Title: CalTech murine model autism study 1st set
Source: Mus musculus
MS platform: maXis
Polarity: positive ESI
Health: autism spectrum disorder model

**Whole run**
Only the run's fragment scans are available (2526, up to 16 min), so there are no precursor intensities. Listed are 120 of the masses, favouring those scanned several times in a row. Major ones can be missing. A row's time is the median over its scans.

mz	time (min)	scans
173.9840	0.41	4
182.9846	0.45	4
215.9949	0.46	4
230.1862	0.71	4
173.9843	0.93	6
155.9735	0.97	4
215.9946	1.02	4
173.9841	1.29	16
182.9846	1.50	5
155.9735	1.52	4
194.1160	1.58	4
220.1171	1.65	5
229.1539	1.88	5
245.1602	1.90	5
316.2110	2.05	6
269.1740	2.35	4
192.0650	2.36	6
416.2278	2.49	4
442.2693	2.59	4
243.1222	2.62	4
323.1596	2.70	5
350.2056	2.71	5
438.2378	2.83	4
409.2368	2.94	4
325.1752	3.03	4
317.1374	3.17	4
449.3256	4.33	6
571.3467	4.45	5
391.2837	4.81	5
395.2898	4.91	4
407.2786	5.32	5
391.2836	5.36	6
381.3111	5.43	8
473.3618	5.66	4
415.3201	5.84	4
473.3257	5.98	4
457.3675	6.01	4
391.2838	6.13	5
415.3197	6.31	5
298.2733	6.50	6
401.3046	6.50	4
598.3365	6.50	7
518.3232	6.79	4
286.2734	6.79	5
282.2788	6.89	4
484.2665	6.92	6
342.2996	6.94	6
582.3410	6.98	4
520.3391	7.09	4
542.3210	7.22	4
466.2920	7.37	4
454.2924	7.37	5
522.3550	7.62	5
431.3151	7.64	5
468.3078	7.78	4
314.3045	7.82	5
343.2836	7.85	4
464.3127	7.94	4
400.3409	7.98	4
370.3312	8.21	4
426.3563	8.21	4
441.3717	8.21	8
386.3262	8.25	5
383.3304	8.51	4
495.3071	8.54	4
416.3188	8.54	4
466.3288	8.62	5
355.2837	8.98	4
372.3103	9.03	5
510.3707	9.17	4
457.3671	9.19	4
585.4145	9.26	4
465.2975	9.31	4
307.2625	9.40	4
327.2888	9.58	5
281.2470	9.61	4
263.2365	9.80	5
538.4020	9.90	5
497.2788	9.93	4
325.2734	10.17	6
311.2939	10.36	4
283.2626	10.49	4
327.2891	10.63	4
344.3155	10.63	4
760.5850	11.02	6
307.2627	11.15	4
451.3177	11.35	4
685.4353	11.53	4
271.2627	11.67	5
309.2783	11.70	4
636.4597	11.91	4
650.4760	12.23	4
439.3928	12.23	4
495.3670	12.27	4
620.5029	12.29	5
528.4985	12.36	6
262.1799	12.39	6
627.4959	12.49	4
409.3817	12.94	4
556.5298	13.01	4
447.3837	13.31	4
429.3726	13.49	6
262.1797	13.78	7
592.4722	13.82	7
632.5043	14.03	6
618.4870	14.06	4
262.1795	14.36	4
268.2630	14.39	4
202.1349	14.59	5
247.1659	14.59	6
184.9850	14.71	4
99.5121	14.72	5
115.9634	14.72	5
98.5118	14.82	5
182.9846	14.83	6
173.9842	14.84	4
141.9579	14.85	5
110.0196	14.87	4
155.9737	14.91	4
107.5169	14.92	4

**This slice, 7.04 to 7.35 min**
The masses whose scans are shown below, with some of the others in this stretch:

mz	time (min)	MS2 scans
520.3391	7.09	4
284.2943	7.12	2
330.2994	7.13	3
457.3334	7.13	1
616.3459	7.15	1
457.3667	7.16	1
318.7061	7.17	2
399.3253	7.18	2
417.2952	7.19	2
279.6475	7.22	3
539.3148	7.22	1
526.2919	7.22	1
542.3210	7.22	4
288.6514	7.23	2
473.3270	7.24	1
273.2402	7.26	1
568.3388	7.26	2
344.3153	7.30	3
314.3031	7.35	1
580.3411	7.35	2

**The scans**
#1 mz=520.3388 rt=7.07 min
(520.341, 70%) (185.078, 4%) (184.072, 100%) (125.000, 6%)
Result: C26H51NO7P+; most likely C26H50NO7P as [M+H]+. No structure assigned. Estimated probability 0.97.
Fragment ions:
  125.000 C2H6O4P+
  184.072 C5H15NO4P+
  520.341 C26H51NO7P+ (precursor)

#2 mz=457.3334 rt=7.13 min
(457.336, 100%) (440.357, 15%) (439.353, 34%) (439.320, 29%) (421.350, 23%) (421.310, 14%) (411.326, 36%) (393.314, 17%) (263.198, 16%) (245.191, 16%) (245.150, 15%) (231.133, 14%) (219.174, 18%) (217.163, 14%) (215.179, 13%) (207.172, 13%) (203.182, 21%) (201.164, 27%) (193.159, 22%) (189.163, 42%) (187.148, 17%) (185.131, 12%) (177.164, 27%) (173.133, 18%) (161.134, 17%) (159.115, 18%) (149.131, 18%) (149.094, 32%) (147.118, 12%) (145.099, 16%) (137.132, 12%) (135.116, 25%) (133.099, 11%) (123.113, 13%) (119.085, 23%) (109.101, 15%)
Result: Losses from the precursor: CH2O2 to 411.326. Fragments with one fitting formula: 137.132 C10H17+, 135.116 C10H15+, 119.085 C9H11+, 109.101 C8H13+.

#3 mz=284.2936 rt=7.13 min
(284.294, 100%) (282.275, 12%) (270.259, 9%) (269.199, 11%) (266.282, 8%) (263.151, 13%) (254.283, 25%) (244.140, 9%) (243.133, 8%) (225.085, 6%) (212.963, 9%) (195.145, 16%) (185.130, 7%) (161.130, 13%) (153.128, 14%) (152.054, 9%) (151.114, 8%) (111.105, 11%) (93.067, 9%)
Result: Composition C18H38NO+; not identified further.

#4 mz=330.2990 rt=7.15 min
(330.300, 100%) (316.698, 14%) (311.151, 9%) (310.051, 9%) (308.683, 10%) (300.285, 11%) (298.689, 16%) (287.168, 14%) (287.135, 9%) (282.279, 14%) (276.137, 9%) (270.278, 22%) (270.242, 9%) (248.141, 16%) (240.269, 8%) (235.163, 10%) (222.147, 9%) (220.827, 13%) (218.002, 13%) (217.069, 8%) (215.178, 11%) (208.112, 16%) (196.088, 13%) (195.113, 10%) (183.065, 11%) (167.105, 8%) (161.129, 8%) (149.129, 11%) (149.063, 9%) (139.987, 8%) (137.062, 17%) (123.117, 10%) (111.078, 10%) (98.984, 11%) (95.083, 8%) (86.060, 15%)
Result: Best ion formula, uncertain: C19H40NO3+. This scan alone may not settle the call. Much of the strong signal is not assigned to this ion.

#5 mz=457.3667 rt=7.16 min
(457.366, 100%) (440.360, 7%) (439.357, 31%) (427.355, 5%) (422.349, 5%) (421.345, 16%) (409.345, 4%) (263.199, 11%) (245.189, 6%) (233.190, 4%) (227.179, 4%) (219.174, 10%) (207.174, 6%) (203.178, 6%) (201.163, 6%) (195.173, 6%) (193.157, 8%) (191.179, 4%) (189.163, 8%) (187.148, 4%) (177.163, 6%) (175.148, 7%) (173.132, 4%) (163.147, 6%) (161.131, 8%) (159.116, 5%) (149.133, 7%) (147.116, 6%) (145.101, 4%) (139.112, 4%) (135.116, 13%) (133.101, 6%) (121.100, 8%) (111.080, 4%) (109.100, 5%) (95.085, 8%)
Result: C30H49O3+; most likely C30H48O3 as [M+H]+. No structure assigned. Estimated probability 0.94.
Fragment ions:
  95.085 C7H11+
  111.080 C7H11O+
  121.100 C9H13+
  133.101 C10H13+
  135.116 C10H15+
  139.112 C9H15O+
  145.101 C11H13+
  147.116 C11H15+
  149.133 C11H17+
  159.116 C12H15+
  161.131 C12H17+
  163.147 C12H19+
  173.132 C13H17+
  175.148 C13H19+
  177.163 C13H21+
  187.148 C14H19+
  189.163 C14H21+
  191.179 C14H23+
  195.173 C13H23O+
  201.163 C15H21+
  203.178 C15H23+
  207.174 C14H23O+
  219.174 C15H23O+
  227.179 C17H23+
  233.190 C16H25O+
  245.189 C17H25O+
  263.199 C17H27O2+ (C13H22O lost)
  409.345 C29H45O+ (CH4O2 lost)
  421.345 C30H45O+ (2 H2O lost)
  427.355 C29H47O2+ (CH2O lost)
  439.357 C30H47O2+ (H2O lost)
  457.366 C30H49O3+ (precursor)

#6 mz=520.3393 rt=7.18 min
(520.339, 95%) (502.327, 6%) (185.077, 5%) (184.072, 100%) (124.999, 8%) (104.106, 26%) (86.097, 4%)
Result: Fragments are those of a lysophosphatidylcholine. Mass fits LPC 18:2, C26H50NO7P, as [M+H]+. Double-bond position and branching are not determined.
Fragment ions:
  104.106 C5H14NO+
  124.999 C2H6O4P+
  184.072 C5H15NO4P+
  502.327 C26H49NO6P+ (H2O lost)
  520.339 C26H51NO7P+ (precursor)

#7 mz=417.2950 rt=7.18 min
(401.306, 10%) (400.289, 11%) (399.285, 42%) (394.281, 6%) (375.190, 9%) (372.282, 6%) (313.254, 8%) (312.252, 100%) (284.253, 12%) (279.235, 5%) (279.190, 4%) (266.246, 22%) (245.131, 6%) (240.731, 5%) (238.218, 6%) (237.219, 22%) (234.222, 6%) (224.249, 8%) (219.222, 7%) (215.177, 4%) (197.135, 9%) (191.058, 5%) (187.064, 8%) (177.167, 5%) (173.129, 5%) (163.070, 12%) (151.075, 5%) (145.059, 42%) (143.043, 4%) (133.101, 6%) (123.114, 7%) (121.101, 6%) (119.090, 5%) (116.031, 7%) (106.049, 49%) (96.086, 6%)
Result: Losses from the precursor: H2O to 399.285. Fragments with one fitting formula: 133.101 C10H13+, 121.101 C9H13+, 106.049 C3H8NO3+.

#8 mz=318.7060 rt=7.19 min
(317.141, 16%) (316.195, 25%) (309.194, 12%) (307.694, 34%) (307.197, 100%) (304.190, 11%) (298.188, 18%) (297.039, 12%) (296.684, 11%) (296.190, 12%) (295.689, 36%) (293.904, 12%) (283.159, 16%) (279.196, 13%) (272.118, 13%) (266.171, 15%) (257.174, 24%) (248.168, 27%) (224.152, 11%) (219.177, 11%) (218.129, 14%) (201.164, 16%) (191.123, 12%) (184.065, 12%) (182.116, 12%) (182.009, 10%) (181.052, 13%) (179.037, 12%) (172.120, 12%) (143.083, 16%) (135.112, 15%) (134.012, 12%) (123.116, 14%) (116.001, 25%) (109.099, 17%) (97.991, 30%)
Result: Unknown.

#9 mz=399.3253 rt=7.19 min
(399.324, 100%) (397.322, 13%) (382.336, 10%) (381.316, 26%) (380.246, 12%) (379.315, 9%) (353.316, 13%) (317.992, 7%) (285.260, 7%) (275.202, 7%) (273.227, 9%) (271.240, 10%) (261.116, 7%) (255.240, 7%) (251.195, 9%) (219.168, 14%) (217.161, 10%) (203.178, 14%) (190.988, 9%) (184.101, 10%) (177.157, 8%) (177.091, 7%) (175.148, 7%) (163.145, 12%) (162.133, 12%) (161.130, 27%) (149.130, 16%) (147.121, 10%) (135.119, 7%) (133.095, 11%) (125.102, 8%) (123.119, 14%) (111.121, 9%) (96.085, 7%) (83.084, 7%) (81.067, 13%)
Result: Best ion formula, uncertain: C27H43O2+.

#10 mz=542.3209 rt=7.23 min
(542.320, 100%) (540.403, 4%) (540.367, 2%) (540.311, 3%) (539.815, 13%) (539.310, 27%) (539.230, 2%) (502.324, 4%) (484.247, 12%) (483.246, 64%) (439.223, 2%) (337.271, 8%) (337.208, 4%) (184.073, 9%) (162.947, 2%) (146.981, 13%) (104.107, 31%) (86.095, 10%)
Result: C26H50NNaO7P+; most likely C26H50NO7P as [M+Na]+. No structure assigned. Estimated probability 0.94.
Fragment ions:
  86.095 C5H12N+
  104.107 C5H14NO+
  146.981 C2H5NaO4P+
  483.246 C23H41NaO7P+ (C3H9N lost)
  542.320 C26H50NNaO7P+ (precursor)

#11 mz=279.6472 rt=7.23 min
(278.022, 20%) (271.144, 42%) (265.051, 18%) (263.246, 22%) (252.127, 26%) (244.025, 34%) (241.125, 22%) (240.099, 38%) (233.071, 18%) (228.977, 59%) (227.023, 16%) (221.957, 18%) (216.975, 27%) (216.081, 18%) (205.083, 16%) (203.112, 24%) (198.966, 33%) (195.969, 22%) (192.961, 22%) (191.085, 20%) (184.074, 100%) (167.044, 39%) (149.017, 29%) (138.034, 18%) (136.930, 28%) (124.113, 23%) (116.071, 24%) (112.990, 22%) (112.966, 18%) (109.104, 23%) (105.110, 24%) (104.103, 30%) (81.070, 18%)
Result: No confident match or formula.

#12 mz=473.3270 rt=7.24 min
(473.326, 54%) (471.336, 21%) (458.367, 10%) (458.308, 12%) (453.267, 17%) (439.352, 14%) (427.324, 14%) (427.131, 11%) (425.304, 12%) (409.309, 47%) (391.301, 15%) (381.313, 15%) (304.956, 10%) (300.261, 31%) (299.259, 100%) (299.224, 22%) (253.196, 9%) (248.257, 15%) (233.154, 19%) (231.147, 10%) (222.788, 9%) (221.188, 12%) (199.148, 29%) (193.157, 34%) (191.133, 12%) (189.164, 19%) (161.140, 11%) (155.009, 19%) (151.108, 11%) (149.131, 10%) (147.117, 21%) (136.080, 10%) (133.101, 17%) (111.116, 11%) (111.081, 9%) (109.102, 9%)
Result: Best ion formula, uncertain: C29H45O5+. Estimated probability 0.57.
Fragment ions:
  111.081 C7H11O+
  111.116 C8H15+
  133.101 C10H13+
  147.117 C11H15+
  189.164 C14H21+
  199.148 C15H19+
  221.188 C15H25O+
  233.154 C15H21O2+
  253.196 C19H25+
  299.259 C18H35O3+ (C11H10O2 lost)
  381.313 C27H41O+ (C2H4O4 lost)
  409.309 C28H41O2+ (CH2O2 + H2O lost)
  425.304 C28H41O3+ (CH4O2 lost)
  473.326 C29H45O5+ (precursor)

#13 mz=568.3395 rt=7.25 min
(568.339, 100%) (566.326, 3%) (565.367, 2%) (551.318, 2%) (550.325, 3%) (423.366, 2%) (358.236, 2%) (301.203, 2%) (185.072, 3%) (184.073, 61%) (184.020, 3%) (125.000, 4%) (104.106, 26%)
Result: Level 3: LPC 22:6 | C30H50NO7P | [M+H]+.
Fragment ions:
  104.106 C5H14NO+
  125.000 C2H6O4P+
  184.073 C5H15NO4P+
  568.339 C30H51NO7P+ (precursor)

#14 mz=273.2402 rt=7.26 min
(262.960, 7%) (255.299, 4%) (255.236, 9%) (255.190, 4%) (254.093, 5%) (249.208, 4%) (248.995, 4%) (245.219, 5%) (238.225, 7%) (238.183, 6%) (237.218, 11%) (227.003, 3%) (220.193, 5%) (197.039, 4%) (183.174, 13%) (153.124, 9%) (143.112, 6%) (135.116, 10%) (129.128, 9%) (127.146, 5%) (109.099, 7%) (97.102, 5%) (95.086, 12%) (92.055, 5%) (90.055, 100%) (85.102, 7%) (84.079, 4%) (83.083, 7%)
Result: Unknown.

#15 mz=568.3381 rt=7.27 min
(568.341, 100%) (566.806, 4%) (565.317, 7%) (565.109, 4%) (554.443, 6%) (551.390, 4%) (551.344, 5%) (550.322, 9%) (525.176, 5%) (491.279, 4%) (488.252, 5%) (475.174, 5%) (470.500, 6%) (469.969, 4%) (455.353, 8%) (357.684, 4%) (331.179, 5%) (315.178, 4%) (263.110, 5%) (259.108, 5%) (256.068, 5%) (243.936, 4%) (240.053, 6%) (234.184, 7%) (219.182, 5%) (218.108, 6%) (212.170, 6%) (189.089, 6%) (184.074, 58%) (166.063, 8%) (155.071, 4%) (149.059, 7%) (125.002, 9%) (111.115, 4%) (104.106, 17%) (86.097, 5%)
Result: Lipid: LPC 22:6 (C30H50NO7P, [M+H]+).
Fragment ions:
  86.097 C5H12N+
  104.106 C5H14NO+
  149.059 C9H9O2+
  166.063 C5H13NO3P+
  184.074 C5H15NO4P+
  234.184 C15H24NO+
  259.108 C12H20O4P+
  568.341 C30H51NO7P+ (precursor)

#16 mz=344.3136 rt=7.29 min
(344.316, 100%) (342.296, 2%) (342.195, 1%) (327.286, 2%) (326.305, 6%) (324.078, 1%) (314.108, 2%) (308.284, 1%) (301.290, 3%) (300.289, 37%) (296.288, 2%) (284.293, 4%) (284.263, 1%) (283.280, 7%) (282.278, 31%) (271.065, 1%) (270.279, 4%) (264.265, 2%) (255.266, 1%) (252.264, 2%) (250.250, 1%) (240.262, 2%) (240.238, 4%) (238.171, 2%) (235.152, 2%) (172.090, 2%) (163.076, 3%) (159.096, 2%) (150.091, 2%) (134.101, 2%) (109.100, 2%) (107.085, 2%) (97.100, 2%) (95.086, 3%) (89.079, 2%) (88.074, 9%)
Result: Composition C20H42NO3+; not identified further. This scan alone may not settle the call. Estimated probability 0.95.
Fragment ions:
  97.100 C7H13+
  107.085 C8H11+
  109.100 C8H13+
  270.279 C17H36NO+ (C3H6O2 lost)
  282.278 C18H36NO+ (C2H6O2 lost)
  284.293 C18H38NO+ (C2H4O2 lost)
  300.289 C18H38NO2+ (C2H4O lost)
  326.305 C20H40NO2+ (H2O lost)
  344.316 C20H42NO3+ (precursor)

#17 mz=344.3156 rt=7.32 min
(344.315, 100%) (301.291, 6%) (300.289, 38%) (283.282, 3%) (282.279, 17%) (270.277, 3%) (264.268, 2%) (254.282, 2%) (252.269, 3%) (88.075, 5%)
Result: C20H42NO3+; most likely C20H41NO3 as [M+H]+. No structure assigned. Estimated probability 0.74.
Fragment ions:
  88.075 C4H10NO+
  252.269 C17H34N+ (C3H8O3 lost)
  264.268 C18H34N+
  282.279 C18H36NO+ (C2H6O2 lost)
  300.289 C18H38NO2+ (C2H4O lost)
  344.315 C20H42NO3+ (precursor)

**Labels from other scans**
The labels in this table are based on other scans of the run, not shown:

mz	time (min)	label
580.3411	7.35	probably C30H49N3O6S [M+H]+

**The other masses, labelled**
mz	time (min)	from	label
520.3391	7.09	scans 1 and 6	LPC 18:2, C26H50NO7P [M+H]+
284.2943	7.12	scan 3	probably C18H38NO+
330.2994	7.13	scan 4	tentatively C19H40NO3+ (the spectrum may be mixed)
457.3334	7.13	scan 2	no label
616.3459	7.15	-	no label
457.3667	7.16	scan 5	probably C30H48O3 [M+H]+
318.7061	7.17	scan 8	no label
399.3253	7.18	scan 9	tentatively C27H43O2+
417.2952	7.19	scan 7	no label
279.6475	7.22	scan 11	no label
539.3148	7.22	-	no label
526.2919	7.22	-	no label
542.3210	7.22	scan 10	probably C26H50NO7P [M+Na]+
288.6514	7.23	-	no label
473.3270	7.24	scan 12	tentatively C29H45O5+
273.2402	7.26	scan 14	no label
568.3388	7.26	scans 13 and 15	LPC 22:6, C30H50NO7P [M+H]+
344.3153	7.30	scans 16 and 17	probably C20H41NO3 [M+H]+
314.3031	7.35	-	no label